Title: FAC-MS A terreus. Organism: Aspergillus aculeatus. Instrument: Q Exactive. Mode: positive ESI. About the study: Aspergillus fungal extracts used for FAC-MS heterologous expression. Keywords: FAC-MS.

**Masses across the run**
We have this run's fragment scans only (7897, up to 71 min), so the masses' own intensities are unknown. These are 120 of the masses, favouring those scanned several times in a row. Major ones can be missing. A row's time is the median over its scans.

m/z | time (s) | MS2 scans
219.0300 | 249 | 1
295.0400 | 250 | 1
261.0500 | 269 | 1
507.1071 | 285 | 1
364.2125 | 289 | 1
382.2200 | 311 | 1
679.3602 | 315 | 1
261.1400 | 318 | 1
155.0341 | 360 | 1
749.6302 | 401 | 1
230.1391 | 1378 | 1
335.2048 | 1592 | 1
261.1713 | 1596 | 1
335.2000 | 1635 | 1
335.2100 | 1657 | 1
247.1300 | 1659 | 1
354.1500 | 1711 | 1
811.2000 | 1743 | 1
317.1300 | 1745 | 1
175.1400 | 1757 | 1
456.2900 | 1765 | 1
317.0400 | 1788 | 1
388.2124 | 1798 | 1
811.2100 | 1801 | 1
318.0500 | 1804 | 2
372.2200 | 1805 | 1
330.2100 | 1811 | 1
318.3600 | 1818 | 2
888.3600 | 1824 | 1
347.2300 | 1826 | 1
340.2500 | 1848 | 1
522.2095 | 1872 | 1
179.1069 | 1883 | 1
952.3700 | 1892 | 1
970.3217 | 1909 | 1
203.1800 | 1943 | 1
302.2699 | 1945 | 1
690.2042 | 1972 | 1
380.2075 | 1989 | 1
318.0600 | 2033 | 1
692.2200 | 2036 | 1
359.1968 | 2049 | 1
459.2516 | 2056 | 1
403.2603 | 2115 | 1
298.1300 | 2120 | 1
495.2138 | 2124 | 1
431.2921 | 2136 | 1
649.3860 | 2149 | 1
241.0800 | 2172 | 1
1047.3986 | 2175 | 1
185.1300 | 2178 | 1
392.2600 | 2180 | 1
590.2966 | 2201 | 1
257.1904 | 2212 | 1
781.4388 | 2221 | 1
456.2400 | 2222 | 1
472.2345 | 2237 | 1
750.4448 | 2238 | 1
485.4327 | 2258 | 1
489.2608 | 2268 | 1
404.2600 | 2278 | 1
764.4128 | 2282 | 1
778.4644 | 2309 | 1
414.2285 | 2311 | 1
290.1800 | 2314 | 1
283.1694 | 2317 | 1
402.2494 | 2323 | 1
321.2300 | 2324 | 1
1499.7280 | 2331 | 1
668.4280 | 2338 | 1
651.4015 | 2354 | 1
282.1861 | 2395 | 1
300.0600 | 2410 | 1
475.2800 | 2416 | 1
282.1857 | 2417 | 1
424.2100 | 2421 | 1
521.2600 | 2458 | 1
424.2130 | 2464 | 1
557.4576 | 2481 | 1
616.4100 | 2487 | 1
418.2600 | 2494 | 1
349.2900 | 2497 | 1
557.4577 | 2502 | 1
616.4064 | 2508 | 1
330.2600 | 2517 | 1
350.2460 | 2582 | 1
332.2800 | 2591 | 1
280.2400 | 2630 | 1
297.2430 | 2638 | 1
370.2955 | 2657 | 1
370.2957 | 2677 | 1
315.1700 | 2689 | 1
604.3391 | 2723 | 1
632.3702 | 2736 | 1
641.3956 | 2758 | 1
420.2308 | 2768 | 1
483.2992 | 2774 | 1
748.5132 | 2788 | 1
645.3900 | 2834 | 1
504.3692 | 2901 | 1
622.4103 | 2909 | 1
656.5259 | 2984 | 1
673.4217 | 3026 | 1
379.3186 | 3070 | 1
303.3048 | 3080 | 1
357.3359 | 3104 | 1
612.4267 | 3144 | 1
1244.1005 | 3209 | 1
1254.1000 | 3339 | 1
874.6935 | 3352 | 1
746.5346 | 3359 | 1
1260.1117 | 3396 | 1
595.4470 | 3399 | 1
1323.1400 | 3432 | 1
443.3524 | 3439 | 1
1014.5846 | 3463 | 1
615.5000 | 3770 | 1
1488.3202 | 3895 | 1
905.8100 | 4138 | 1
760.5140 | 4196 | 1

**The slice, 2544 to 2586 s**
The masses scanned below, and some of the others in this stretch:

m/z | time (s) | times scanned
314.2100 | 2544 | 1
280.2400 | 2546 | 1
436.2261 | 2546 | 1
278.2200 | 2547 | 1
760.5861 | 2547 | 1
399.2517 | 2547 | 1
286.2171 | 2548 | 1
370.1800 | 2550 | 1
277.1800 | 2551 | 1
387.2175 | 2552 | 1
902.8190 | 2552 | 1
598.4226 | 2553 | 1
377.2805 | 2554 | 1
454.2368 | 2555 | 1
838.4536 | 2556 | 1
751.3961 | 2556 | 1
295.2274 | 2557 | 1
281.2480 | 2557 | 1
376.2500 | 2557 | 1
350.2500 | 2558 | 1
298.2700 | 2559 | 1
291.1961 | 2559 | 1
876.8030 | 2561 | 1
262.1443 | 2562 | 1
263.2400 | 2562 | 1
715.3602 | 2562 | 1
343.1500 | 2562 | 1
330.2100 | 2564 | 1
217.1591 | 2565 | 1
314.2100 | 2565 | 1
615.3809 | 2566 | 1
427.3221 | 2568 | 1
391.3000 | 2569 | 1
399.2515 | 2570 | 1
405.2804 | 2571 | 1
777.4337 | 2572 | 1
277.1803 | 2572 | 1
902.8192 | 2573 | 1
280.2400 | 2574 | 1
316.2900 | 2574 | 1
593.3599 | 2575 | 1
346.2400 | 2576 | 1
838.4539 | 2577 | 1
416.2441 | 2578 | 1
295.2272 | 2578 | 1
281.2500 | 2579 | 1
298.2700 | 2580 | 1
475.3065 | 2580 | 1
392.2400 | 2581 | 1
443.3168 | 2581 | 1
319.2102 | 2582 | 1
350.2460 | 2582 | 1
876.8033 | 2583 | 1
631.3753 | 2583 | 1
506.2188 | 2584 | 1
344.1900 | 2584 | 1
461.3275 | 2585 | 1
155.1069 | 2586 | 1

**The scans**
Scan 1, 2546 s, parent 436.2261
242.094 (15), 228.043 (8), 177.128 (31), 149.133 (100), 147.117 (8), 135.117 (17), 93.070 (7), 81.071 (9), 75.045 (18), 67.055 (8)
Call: Small ions: 149.133 C11H17+, 147.117 C11H15+, 93.070 C7H9+, 81.071 C6H9+, 75.045 C3H7O2+, 67.055 C5H7+. Formula: undetermined. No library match.

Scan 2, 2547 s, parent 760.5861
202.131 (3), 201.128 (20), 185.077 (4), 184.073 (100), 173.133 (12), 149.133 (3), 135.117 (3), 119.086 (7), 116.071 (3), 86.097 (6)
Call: PC 34:1, C42H82NO8P, [M+H]+; phosphatidylcholine by its class-specific fragments.
Assigned peaks:
201.128: C14H17O+
184.073: C5H15NO4P+
119.086: C9H11+
86.097: C5H12N+

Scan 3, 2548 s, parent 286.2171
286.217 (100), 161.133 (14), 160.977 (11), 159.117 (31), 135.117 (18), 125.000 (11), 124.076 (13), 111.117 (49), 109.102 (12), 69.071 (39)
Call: Small ions: 161.133 C12H17+, 159.117 C12H15+, 124.076 C7H10NO+, 111.117 C8H15+, 109.102 C8H13+, 69.071 C5H9+. Formula: undetermined. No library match.

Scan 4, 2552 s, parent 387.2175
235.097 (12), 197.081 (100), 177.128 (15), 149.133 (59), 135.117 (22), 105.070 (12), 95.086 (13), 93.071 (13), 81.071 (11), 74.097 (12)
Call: Small ions: 149.133 C11H17+, 105.070 C8H9+, 95.086 C7H11+, 93.071 C7H9+, 81.071 C6H9+, 74.097 C4H12N+. Formula: undetermined. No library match.

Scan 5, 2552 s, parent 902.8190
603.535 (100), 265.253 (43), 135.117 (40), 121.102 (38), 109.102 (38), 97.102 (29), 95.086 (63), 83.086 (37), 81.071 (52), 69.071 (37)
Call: Level 3: TG 54:3 | C57H104O6 | [M+NH4]+.
Assigned peaks:
603.535: C39H71O4+
265.253: C18H33O+
121.102: C9H13+
109.102: C8H13+
97.102: C7H13+
95.086: C7H11+
83.086: C6H11+
81.071: C6H9+
69.071: C5H9+

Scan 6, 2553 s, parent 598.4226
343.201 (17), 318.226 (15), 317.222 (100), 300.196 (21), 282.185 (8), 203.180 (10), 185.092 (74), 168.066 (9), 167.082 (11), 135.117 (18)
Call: Formula: undetermined. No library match.

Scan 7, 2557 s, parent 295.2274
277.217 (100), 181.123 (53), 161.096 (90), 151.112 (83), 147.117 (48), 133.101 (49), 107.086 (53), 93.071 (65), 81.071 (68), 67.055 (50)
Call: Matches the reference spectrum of FA 18:3;O: C18H30O3, ion [M+H]+.
Assigned peaks:
277.217: C18H29O2+ (H2O lost)
151.112: C10H15O+
147.117: C11H15+
133.101: C10H13+
107.086: C8H11+
93.071: C7H9+
81.071: C6H9+
67.055: C5H7+

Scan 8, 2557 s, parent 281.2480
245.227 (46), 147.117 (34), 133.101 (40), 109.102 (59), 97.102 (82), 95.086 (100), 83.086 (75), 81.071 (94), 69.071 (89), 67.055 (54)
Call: FA 18:2, C18H32O2, [M+H]+ (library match).
Assigned peaks:
245.227: C18H29+ (2 H2O lost)
147.117: C11H15+
133.101: C10H13+
109.102: C8H13+
97.102: C7H13+
95.086: C7H11+
83.086: C6H11+
81.071: C6H9+
69.071: C5H9+
67.055: C5H7+

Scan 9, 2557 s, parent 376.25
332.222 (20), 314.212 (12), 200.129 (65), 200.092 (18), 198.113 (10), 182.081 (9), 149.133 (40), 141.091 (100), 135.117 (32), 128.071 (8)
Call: Small ions: 149.133 C11H17+, 128.071 C6H10NO2+. Formula: undetermined. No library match.

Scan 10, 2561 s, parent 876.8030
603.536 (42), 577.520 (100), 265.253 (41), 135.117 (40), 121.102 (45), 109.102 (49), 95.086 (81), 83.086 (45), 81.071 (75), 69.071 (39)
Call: Level 3: TG 52:2 | C55H102O6 | [M+NH4]+.
Assigned peaks:
603.536: C39H71O4+
577.520: C37H69O4+
265.253: C18H33O+
121.102: C9H13+
109.102: C8H13+
95.086: C7H11+
83.086: C6H11+
81.071: C6H9+
69.071: C5H9+

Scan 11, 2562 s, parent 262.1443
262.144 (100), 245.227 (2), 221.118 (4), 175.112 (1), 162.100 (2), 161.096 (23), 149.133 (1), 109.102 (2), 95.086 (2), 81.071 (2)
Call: Small ions: 149.133 C11H17+, 109.102 C8H13+, 95.086 C7H11+, 81.071 C6H9+. Formula: undetermined. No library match.

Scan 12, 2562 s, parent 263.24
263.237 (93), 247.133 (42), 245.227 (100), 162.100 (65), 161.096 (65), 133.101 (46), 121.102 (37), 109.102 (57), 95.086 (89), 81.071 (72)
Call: Formula: undetermined. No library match.

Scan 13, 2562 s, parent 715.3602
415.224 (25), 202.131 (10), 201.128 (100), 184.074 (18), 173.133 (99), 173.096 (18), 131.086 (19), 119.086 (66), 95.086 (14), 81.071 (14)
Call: Small ions: 131.086 C10H11+, 119.086 C9H11+, 95.086 C7H11+, 81.071 C6H9+. Formula: undetermined. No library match.

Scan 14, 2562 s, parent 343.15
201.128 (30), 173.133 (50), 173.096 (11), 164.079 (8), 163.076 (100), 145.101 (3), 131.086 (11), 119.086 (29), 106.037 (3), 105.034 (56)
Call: Small ions: 131.086 C10H11+, 119.086 C9H11+. Formula: undetermined. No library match.

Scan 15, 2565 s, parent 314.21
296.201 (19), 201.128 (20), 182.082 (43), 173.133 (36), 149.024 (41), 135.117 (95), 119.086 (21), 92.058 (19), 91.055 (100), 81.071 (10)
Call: Small ions: 119.086 C9H11+, 91.055 C7H7+, 81.071 C6H9+. Often a marker: 91.055 (benzyl or tropylium); isomers are possible. Formula: undetermined. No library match.

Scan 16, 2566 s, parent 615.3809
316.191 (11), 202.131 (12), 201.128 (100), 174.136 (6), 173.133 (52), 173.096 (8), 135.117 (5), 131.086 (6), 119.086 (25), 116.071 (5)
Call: Small ions: 131.086 C10H11+, 119.086 C9H11+, 116.071 C5H10NO2+. Formula: undetermined. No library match.

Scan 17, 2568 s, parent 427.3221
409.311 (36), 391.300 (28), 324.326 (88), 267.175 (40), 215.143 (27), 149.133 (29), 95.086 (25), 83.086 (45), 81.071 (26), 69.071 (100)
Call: Small ions: 149.133 C11H17+, 95.086 C7H11+, 83.086 C6H11+, 81.071 C6H9+, 69.071 C5H9+. Formula: undetermined. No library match.

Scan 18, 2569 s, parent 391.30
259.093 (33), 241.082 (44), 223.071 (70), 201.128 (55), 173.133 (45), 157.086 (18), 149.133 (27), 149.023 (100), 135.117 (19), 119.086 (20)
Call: Small ions: 149.133 C11H17+, 119.086 C9H11+. Formula: undetermined. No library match.

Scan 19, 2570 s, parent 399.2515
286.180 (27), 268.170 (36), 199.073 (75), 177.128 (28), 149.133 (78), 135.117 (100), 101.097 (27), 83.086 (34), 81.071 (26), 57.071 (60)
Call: Small ions: 149.133 C11H17+, 101.097 C6H13O+, 83.086 C6H11+, 81.071 C6H9+, 57.071 C4H9+. Formula: undetermined. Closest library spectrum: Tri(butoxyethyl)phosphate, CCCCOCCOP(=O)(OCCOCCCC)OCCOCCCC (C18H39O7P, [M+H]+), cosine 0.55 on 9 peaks; too weak to name it.

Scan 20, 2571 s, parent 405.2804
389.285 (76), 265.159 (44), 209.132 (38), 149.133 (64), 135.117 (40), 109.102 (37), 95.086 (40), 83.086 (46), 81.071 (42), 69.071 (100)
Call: Small ions: 149.133 C11H17+, 109.102 C8H13+, 95.086 C7H11+, 83.086 C6H11+, 81.071 C6H9+, 69.071 C5H9+. Formula: undetermined. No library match.

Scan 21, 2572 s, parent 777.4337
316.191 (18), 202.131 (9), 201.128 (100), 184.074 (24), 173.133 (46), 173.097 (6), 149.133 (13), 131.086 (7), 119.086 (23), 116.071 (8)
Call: Small ions: 149.133 C11H17+, 131.086 C10H11+, 119.086 C9H11+, 116.071 C5H10NO2+. Formula: undetermined. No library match.

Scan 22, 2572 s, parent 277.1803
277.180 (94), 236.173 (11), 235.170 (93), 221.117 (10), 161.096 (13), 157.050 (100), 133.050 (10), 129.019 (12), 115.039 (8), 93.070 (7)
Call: Small ions: 115.039 C5H7O3+, 93.070 C7H9+. Formula: undetermined. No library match.

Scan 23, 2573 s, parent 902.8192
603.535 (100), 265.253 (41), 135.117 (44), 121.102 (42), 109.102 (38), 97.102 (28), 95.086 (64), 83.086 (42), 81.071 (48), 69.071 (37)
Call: Lipid: TG 54:3 (C57H104O6, [M+NH4]+).
Assigned peaks:
603.535: C39H71O4+
265.253: C18H33O+
121.102: C9H13+
109.102: C8H13+
97.102: C7H13+
95.086: C7H11+
83.086: C6H11+
81.071: C6H9+
69.071: C5H9+

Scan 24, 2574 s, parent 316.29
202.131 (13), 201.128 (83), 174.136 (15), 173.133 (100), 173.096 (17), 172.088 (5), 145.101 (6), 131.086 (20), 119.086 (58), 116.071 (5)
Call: Small ions: 116.071 C5H10NO2+. Formula: undetermined. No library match.

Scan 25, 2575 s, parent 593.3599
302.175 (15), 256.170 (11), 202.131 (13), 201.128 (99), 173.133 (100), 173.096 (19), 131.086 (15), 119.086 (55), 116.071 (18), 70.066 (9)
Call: Small ions: 131.086 C10H11+, 119.086 C9H11+, 116.071 C5H10NO2+, 70.066 C4H8N+. Formula: undetermined. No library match.

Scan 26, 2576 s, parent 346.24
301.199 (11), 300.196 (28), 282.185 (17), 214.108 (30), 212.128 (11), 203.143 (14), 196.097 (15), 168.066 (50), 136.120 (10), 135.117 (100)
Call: Formula: undetermined. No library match.

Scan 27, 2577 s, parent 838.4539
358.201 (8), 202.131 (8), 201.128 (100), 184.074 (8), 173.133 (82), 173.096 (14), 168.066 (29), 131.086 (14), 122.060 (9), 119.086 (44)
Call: Small ions: 131.086 C10H11+, 122.060 C7H8NO+, 119.086 C9H11+. Formula: undetermined. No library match.

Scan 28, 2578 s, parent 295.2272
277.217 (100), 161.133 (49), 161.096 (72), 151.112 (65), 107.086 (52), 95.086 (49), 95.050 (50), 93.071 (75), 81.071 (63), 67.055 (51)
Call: [M+H]+ of FA 18:3;O, C18H30O3; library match, given at the level the spectrum supports. Class: fatty acid.
Assigned peaks:
277.217: C18H29O2+ (H2O lost)
161.133: C12H17+
151.112: C10H15O+
107.086: C8H11+
95.086: C7H11+
95.050: C6H7O+
93.071: C7H9+
81.071: C6H9+
67.055: C5H7+

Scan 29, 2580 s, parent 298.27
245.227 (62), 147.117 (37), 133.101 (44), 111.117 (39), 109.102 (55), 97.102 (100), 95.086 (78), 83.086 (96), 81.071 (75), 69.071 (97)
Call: Small ions: 97.102 C7H13+, 95.086 C7H11+, 83.086 C6H11+, 81.071 C6H9+, 69.071 C5H9+. Formula: undetermined. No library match.

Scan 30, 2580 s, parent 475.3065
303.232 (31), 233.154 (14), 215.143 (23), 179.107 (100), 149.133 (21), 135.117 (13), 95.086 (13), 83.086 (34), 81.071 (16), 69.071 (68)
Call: Small ions: 149.133 C11H17+, 95.086 C7H11+, 83.086 C6H11+, 81.071 C6H9+, 69.071 C5H9+. Formula: undetermined. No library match.

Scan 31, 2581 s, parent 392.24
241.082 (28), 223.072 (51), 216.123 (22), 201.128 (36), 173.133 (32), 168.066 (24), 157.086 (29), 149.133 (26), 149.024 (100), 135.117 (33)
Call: Small ions: 149.133 C11H17+. Formula: undetermined. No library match.

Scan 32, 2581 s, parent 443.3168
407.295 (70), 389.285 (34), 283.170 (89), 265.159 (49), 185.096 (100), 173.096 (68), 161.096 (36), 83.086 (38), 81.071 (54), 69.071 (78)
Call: Small ions: 83.086 C6H11+, 81.071 C6H9+, 69.071 C5H9+. Formula: undetermined. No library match.

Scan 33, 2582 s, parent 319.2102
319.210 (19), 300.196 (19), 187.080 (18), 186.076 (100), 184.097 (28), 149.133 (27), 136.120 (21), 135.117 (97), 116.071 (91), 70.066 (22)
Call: Small ions: 149.133 C11H17+, 116.071 C5H10NO2+, 70.066 C4H8N+. Often a marker: 70.066 (proline immonium); isomers are possible. Formula: undetermined. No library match.

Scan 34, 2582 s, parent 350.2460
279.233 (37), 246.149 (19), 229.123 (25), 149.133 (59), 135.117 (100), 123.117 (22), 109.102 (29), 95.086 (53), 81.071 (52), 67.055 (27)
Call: Small ions: 149.133 C11H17+, 123.117 C9H15+, 109.102 C8H13+, 95.086 C7H11+, 81.071 C6H9+, 67.055 C5H7+. Formula: undetermined. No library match.

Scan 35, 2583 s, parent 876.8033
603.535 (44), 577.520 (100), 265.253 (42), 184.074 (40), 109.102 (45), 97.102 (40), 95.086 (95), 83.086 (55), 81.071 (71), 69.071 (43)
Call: Lipid: TG 52:2 (C55H102O6, [M+NH4]+).
Assigned peaks:
603.535: C39H71O4+
577.520: C37H69O4+
265.253: C18H33O+
109.102: C8H13+
97.102: C7H13+
95.086: C7H11+
83.086: C6H11+
81.071: C6H9+
69.071: C5H9+

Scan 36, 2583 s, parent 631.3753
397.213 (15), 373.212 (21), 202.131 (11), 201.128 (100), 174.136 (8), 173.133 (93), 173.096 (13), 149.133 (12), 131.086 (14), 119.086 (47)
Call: Small ions: 149.133 C11H17+, 131.086 C10H11+, 119.086 C9H11+. Formula: undetermined. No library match.

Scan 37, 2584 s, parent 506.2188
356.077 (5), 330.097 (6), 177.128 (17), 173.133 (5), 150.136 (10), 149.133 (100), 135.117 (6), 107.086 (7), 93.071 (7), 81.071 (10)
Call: Small ions: 149.133 C11H17+, 107.086 C8H11+, 93.071 C7H9+, 81.071 C6H9+. Formula: undetermined. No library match.

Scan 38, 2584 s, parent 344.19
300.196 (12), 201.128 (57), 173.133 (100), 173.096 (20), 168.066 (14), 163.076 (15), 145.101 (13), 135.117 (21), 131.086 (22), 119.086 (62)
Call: Small ions: 145.101 C11H13+, 131.086 C10H11+, 119.086 C9H11+. Formula: undetermined. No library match.

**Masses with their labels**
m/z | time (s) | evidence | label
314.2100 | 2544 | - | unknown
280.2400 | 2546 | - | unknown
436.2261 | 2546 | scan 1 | unknown
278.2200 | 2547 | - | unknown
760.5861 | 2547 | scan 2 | PC 34:1, C42H82NO8P [M+H]+
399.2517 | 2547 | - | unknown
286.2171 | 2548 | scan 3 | unknown
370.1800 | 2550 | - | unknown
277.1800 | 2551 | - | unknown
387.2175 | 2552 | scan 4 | unknown
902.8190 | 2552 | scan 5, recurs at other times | TG 54:3, C57H104O6 [M+NH4]+ (perhaps background, or a peak's tail)
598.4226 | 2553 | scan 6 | unknown
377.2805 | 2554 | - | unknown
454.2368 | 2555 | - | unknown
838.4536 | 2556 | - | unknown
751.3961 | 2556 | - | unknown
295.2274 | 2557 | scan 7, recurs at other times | putatively FA 18:3;O, C18H30O3 [M+H]+ (perhaps background, or a peak's tail)
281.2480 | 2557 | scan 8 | putatively FA 18:2, C18H32O2 [M+H]+
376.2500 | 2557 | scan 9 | unknown
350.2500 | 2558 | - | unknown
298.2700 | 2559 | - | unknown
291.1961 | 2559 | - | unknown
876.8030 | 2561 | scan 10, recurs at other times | TG 52:2, C55H102O6 [M+NH4]+ (perhaps background, or a peak's tail)
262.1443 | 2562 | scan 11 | unknown
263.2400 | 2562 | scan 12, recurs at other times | unknown (perhaps background, or a peak's tail)
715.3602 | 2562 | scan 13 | unknown
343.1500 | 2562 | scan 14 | unknown
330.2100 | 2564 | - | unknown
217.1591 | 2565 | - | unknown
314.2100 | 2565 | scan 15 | unknown
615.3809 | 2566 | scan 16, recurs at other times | unknown (perhaps background, or a peak's tail)
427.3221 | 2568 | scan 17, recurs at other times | unknown (perhaps background, or a peak's tail)
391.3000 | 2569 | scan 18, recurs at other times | unknown (perhaps background, or a peak's tail)
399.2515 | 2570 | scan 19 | unknown
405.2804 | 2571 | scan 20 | unknown
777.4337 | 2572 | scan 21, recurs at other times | unknown (perhaps background, or a peak's tail)
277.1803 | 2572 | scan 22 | unknown
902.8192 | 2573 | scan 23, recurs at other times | TG 54:3, C57H104O6 [M+NH4]+ (perhaps background, or a peak's tail)
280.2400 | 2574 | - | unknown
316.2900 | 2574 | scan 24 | unknown
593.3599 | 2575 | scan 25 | unknown
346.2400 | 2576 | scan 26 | unknown
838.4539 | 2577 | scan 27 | unknown
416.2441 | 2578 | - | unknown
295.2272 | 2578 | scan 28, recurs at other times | putatively FA 18:3;O, C18H30O3 [M+H]+ (perhaps background, or a peak's tail)
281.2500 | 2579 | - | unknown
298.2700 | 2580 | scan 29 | unknown
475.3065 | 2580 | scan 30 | unknown
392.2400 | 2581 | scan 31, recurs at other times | unknown (perhaps background, or a peak's tail)
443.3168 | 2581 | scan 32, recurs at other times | unknown (perhaps background, or a peak's tail)
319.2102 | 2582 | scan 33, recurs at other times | unknown (perhaps background, or a peak's tail)
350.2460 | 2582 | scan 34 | unknown
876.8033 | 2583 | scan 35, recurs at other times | TG 52:2, C55H102O6 [M+NH4]+ (perhaps background, or a peak's tail)
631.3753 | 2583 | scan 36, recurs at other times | unknown (perhaps background, or a peak's tail)
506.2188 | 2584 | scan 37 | unknown
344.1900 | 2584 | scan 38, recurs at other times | unknown (perhaps background, or a peak's tail)
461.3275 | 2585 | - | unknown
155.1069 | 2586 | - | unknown